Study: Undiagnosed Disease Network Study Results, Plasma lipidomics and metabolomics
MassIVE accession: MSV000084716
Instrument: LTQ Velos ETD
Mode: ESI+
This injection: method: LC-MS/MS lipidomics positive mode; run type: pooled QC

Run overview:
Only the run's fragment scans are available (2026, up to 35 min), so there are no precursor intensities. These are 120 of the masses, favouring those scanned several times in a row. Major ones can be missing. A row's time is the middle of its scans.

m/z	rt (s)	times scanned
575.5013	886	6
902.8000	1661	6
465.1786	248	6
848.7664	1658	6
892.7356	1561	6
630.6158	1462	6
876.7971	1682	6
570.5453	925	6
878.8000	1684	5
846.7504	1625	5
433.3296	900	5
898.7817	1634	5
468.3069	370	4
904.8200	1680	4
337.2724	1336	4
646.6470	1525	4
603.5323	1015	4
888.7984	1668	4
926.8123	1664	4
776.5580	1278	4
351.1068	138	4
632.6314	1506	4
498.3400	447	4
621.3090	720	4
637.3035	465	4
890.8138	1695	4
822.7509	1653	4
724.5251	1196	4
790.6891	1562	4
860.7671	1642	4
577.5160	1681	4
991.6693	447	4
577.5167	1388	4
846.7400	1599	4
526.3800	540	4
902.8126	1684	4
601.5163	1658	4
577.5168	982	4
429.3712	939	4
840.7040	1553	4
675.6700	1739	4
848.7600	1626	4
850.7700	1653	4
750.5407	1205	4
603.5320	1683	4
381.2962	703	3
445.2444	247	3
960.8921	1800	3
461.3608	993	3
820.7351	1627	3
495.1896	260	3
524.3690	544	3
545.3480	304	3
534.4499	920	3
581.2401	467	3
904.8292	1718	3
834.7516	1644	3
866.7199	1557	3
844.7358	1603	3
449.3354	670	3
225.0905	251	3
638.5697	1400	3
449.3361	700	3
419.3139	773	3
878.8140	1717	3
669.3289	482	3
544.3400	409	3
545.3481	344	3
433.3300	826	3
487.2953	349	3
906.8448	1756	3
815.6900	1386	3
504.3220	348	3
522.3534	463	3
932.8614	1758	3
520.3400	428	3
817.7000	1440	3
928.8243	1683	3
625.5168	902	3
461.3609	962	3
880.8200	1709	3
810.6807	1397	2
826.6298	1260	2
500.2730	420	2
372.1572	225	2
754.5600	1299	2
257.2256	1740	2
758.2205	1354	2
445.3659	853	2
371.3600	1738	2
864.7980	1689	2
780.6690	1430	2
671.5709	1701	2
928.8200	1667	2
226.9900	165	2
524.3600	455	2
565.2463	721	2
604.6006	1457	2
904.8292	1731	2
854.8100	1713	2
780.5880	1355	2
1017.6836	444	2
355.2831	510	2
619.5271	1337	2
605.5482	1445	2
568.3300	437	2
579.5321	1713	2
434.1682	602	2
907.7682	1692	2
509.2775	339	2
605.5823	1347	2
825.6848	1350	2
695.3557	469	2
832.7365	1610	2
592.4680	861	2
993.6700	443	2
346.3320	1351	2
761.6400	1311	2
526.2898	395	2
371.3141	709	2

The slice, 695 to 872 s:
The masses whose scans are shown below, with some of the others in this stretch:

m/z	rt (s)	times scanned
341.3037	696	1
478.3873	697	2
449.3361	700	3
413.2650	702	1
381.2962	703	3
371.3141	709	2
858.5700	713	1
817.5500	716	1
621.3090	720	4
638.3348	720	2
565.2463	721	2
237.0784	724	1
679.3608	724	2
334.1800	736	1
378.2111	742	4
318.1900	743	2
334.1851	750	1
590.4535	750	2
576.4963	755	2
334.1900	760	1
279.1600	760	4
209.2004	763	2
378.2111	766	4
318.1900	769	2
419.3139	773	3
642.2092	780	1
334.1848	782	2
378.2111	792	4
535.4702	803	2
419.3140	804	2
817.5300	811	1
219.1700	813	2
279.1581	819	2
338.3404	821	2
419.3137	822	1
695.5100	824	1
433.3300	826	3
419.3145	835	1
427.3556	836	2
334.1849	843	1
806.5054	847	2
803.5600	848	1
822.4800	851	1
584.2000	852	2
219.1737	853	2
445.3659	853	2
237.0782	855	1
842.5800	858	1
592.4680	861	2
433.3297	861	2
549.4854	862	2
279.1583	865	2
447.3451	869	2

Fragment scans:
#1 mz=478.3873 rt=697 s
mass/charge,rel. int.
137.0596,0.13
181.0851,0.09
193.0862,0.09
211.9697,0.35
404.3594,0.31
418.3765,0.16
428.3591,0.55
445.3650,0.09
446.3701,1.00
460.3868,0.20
Composition C29H52NO4+; not identified further. A better scan would help confirm this. Some main peaks are unassigned, so the spectrum may be mixed.

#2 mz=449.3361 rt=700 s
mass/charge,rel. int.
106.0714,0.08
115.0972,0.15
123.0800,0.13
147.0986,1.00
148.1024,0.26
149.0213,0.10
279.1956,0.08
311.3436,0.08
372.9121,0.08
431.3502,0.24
Composition C26H45N2O4+; not identified further. A better scan would help confirm this.

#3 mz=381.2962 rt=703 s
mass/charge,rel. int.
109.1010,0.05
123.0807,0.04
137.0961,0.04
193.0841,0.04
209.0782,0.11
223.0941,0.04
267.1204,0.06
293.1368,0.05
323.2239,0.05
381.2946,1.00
Fragments with one fitting formula: 137.0961 C9H13O+, 123.0807 C8H11O+, 109.1010 C8H13+.

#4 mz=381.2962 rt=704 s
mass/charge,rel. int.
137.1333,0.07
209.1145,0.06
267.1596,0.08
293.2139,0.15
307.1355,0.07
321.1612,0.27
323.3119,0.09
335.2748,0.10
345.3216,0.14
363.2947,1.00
Tentative composition C21H42NaO4+. A better scan would help confirm this. Some main peaks are unassigned, so the spectrum may be mixed.

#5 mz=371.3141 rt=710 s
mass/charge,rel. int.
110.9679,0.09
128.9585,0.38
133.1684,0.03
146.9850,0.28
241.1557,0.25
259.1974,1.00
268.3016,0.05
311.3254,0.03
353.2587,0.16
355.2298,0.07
Composition C22H43O4+; not identified further. A better scan would help confirm this. Some main peaks are unassigned, so the spectrum may be mixed.

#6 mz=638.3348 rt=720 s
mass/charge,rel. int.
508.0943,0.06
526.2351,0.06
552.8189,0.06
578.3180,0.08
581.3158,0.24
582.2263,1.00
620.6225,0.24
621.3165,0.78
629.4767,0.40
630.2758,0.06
Tentative composition C33H54NO7P2+. Another ion of the same compound would help confirm this. Some main peaks are unassigned, so the spectrum may be mixed.

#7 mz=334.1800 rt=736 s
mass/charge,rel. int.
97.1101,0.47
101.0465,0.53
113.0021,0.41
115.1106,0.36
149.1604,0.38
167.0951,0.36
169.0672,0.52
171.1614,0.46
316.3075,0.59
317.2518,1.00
No annotation.

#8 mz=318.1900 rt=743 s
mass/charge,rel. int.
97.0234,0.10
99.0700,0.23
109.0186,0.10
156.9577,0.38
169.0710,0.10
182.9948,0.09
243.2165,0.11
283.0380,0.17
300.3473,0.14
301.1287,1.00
Composition C15H28NO6+; not identified further. A better scan would help confirm this. Some main peaks are unassigned, so the spectrum may be mixed.

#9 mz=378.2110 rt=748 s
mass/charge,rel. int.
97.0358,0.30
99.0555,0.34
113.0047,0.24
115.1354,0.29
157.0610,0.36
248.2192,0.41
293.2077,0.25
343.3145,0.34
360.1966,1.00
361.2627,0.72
Tentative composition C17H32NO8+. A better scan would help confirm this. Some main peaks are unassigned, so the spectrum may be mixed.

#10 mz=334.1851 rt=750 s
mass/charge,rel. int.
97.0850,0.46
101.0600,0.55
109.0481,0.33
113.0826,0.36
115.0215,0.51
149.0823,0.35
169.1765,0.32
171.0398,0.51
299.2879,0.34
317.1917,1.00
Composition C15H28NO7+; not identified further. A better scan would help confirm this. Some main peaks are unassigned, so the spectrum may be mixed.

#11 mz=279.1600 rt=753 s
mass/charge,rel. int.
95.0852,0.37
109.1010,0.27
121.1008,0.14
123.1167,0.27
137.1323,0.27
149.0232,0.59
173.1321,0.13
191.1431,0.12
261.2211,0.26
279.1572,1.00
Fragments with one fitting formula: 173.1321 C13H17+, 137.1323 C10H17+, 123.1167 C9H15+, 121.1008 C9H13+, 109.1010 C8H13+, 95.0852 C7H11+.

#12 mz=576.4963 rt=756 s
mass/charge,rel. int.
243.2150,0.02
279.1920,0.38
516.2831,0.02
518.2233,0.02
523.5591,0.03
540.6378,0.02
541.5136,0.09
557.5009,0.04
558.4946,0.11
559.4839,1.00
Tentative composition C36H66NO4+. A better scan would help confirm this. Some main peaks are unassigned, so the spectrum may be mixed.

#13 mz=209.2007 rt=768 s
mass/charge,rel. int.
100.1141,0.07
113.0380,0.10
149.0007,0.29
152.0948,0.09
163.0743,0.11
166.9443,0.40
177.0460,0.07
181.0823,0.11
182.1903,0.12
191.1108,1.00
Precursor loses HCN to 182.1903.

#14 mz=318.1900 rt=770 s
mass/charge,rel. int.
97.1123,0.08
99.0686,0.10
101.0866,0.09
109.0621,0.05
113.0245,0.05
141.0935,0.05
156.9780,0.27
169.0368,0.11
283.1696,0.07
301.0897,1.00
Composition C15H28NO6+; not identified further. A better scan would help confirm this. Some main peaks are unassigned, so the spectrum may be mixed.

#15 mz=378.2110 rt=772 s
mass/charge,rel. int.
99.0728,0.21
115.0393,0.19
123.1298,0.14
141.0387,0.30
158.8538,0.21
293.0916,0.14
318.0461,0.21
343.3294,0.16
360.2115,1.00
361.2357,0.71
Fragments with one fitting formula: 115.0393 C5H7O3+.

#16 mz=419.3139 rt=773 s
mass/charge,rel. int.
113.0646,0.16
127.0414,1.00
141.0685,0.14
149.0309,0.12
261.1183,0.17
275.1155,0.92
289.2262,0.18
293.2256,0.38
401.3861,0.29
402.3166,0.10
Composition C26H43O4+; not identified further. A better scan would help confirm this. Some main peaks are unassigned, so the spectrum may be mixed.

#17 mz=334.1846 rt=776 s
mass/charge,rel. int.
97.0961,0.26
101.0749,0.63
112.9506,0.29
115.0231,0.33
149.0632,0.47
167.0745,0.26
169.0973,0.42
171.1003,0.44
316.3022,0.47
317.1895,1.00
Fragments with one fitting formula: 169.0973 C8H13N2O2+.

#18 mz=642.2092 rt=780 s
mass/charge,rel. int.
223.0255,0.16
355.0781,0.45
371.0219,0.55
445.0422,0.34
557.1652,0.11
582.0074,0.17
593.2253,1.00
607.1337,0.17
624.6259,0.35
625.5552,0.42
Reads as siloxane background ion. A better scan would help confirm this.

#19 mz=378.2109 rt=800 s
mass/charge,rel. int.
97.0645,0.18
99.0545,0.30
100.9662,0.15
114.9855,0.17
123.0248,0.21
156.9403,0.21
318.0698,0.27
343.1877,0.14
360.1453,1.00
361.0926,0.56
Tentative composition C17H32NO8+. A better scan would help confirm this. Some main peaks are unassigned, so the spectrum may be mixed.

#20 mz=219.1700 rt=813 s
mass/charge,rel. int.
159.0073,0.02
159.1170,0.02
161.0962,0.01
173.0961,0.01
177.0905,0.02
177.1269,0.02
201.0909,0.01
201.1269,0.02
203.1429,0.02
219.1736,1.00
Not annotated.

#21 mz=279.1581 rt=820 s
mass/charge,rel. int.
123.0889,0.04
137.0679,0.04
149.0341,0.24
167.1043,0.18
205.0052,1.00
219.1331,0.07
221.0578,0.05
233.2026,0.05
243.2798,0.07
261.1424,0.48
Composition C16H23O4+; not identified further. A better scan would help confirm this. Some main peaks are unassigned, so the spectrum may be mixed.

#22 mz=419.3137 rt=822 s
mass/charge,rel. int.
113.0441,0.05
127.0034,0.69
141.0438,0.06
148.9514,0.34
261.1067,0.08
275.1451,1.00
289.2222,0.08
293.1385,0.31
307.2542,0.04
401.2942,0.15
Composition C26H43O4+; not identified further. A better scan would help confirm this. Some main peaks are unassigned, so the spectrum may be mixed.

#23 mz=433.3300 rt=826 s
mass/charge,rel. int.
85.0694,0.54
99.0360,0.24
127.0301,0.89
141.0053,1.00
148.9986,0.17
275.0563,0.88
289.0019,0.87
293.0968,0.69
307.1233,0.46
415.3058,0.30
Tentative composition C27H45O4+. A better scan would help confirm this. Some main peaks are unassigned, so the spectrum may be mixed.

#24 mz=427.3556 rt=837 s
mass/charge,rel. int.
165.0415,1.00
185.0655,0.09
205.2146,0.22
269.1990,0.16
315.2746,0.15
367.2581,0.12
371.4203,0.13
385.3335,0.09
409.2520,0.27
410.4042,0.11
Composition C29H47O2+; not identified further. A better scan would help confirm this. Some main peaks are unassigned, so the spectrum may be mixed.

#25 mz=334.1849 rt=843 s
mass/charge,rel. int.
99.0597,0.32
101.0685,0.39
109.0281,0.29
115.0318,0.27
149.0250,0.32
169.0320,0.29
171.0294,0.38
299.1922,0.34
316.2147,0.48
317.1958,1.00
Tentative composition C15H28NO7+. A better scan would help confirm this. Some main peaks are unassigned, so the spectrum may be mixed.

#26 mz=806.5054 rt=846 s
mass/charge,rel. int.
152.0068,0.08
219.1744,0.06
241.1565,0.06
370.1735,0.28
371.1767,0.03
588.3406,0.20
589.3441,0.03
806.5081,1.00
[M+Na]+ of C48H69N3O6; a weak lead is CC(C)Cc1cc(Cn2c(=O)n(Cc3cc(CC(C)C)c(O)c(C(C)(C)C)c3)c(=O)n(Cc3cc(CC(C)C)c(O)c(C(C)(C)C)c3)c2=O)cc(C(C)(C)C)c1O or something close to it.
Peak assignments: 806.5081 C48H69N3NaO6+ (precursor) | 370.1735 C18H25N3NaO4+ | 241.1565 C15H22NaO+ | 219.1744 C15H23O+ | 152.0068 C3H3N3NaO3+

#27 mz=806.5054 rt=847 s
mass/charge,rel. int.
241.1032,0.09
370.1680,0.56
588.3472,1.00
Tentative composition C48H69N3NaO6+. A better scan would help confirm this.

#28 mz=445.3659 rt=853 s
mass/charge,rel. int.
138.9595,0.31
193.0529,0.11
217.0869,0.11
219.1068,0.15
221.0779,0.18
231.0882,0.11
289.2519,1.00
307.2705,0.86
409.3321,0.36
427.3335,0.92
Tentative composition C29H49O3+. Some main peaks are unassigned, so the spectrum may be mixed.

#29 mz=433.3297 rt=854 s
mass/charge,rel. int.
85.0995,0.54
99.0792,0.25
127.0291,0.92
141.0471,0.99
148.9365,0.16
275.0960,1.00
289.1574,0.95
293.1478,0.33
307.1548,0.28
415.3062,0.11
Tentative composition C27H45O4+. A better scan would help confirm this. Some main peaks are unassigned, so the spectrum may be mixed.

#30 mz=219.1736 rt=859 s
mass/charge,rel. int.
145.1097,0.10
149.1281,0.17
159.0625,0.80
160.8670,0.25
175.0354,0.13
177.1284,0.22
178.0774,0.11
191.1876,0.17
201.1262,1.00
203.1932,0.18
Tentative composition C15H23O+. A better scan would help confirm this. Some main peaks are unassigned, so the spectrum may be mixed.

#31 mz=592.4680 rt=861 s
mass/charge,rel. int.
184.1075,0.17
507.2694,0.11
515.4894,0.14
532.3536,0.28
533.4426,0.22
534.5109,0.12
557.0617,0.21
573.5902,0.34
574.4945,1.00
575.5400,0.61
Composition C32H67NO6P+; not identified further. A better scan would help confirm this. Some main peaks are unassigned, so the spectrum may be mixed.

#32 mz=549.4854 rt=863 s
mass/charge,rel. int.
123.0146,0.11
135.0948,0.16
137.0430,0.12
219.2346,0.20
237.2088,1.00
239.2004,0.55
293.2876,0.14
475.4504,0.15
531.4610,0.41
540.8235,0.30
Composition C35H65O4+; not identified further. A better scan would help confirm this.

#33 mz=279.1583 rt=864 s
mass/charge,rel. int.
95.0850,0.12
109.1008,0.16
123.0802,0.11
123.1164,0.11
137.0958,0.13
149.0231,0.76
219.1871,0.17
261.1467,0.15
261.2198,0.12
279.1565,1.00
Likely formula C16H22O4 ([M+H]+, ion C16H23O4+).
Possible structures for C16H22O4 [M+H]+ (probability): Dibutyl phthalate, CCCCOC(=O)c1ccccc1C(=O)OCCCC: 0.20 | Octyl hydrogen phthalate, CCCCCCCCOC(=O)c1ccccc1C(=O)O: 0.04 | not listed: 0.76
Peak assignments: 279.1565 C16H23O4+ (precursor) | 149.0231 C8H5O3+ | 137.0958 C9H13O+ | 123.1164 C9H15+ | 123.0802 C8H11O+ | 109.1008 C8H13+ | 95.0850 C7H11+

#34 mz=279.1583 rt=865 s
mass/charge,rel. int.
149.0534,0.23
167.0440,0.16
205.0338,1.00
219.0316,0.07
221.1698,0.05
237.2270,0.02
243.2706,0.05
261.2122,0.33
Composition C16H23O4+; not identified further. A better scan would help confirm this. Some main peaks are unassigned, so the spectrum may be mixed.

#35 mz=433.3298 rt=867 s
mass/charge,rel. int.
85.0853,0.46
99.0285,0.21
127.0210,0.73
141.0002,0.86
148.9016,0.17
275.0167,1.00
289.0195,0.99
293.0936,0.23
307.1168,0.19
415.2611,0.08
Tentative composition C27H45O4+. A better scan would help confirm this. Some main peaks are unassigned, so the spectrum may be mixed.

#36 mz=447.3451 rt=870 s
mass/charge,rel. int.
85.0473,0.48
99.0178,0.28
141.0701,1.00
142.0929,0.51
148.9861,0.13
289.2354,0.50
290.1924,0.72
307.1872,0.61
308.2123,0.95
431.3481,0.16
Tentative composition C28H47O4+. Some main peaks are unassigned, so the spectrum may be mixed.

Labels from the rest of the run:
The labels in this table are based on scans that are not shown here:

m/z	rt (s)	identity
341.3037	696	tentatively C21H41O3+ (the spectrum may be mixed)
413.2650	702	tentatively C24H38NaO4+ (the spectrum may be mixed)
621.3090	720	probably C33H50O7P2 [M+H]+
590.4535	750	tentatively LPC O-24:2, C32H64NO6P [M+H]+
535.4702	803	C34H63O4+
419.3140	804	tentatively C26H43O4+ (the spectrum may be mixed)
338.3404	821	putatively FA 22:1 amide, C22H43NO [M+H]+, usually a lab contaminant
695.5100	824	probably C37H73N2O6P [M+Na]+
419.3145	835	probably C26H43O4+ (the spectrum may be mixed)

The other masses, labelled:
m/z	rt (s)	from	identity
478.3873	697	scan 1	probably C29H52NO4+ (the spectrum may be mixed)
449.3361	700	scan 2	probably C26H45N2O4+
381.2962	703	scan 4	tentatively C21H42NaO4+ (the spectrum may be mixed)
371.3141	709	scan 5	probably C22H43O4+ (the spectrum may be mixed)
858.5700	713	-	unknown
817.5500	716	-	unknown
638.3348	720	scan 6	tentatively C33H54NO7P2+ (the spectrum may be mixed)
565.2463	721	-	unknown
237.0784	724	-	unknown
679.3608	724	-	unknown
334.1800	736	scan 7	unknown
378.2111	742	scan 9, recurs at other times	tentatively C17H32NO8+ (the spectrum may be mixed) (perhaps background, or a peak's tail)
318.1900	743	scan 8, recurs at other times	probably C15H28NO6+ (the spectrum may be mixed) (perhaps background, or a peak's tail)
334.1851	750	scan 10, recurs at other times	probably C15H28NO7+ (the spectrum may be mixed) (perhaps background, or a peak's tail)
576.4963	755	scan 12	tentatively C36H66NO4+ (the spectrum may be mixed)
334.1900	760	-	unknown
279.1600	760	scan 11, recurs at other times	unknown (perhaps background, or a peak's tail)
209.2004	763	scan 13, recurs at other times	unknown (perhaps background, or a peak's tail)
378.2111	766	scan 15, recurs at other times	unknown (perhaps background, or a peak's tail)
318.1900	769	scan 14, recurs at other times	probably C15H28NO6+ (the spectrum may be mixed) (perhaps background, or a peak's tail)
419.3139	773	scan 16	probably C26H43O4+ (the spectrum may be mixed)
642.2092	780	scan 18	probably a siloxane background ion
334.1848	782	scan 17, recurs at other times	unknown (perhaps background, or a peak's tail)
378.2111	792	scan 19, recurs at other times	tentatively C17H32NO8+ (the spectrum may be mixed) (perhaps background, or a peak's tail)
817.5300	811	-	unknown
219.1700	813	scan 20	unknown
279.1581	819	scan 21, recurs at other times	probably C16H23O4+ (the spectrum may be mixed) (perhaps background, or a peak's tail)
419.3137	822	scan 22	probably C26H43O4+ (the spectrum may be mixed)
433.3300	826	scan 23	tentatively C27H45O4+ (the spectrum may be mixed)
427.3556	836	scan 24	probably C29H47O2+ (the spectrum may be mixed)
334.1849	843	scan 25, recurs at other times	tentatively C15H28NO7+ (the spectrum may be mixed) (perhaps background, or a peak's tail)
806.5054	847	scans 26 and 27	tentatively CC(C)Cc1cc(Cn2c(=O)n(Cc3cc(CC(C)C)c(O)c(C(C)(C)C)c3)c(=O)n(Cc3cc(CC(C)C)c(O)c(C(C)(C)C)c3)c2=O)cc(C(C)(C)C)c1O or an isomer, C48H69N3O6 [M+Na]+, usually a lab contaminant
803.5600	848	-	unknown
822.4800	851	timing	probably [M+K]+ of the molecule that gives 806.5054 (C48H69N3O6), usually a lab contaminant
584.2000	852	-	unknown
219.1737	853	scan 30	tentatively C15H23O+ (the spectrum may be mixed)
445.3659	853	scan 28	tentatively C29H49O3+ (the spectrum may be mixed)
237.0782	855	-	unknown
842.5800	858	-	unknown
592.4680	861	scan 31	probably C32H67NO6P+ (the spectrum may be mixed)
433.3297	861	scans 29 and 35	tentatively C27H45O4+ (the spectrum may be mixed)
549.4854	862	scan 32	probably C35H65O4+
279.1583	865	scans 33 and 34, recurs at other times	probably C16H22O4 [M+H]+ (perhaps background, or a peak's tail)
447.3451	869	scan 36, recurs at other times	tentatively C28H47O4+ (the spectrum may be mixed) (perhaps background, or a peak's tail)

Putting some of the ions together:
- At 847 s, 2 masses probably come from one molecule, tentatively CC(C)Cc1cc(Cn2c(=O)n(Cc3cc(CC(C)C)c(O)c(C(C)(C)C)c3)c(=O)n(Cc3cc(CC(C)C)c(O)c(C(C)(C)C)c3)c2=O)cc(C(C)(C)C)c1O or an isomer (C48H69N3O6), usually a lab contaminant: 806.5054 [M+Na]+ and 822.4800 [M+K]+.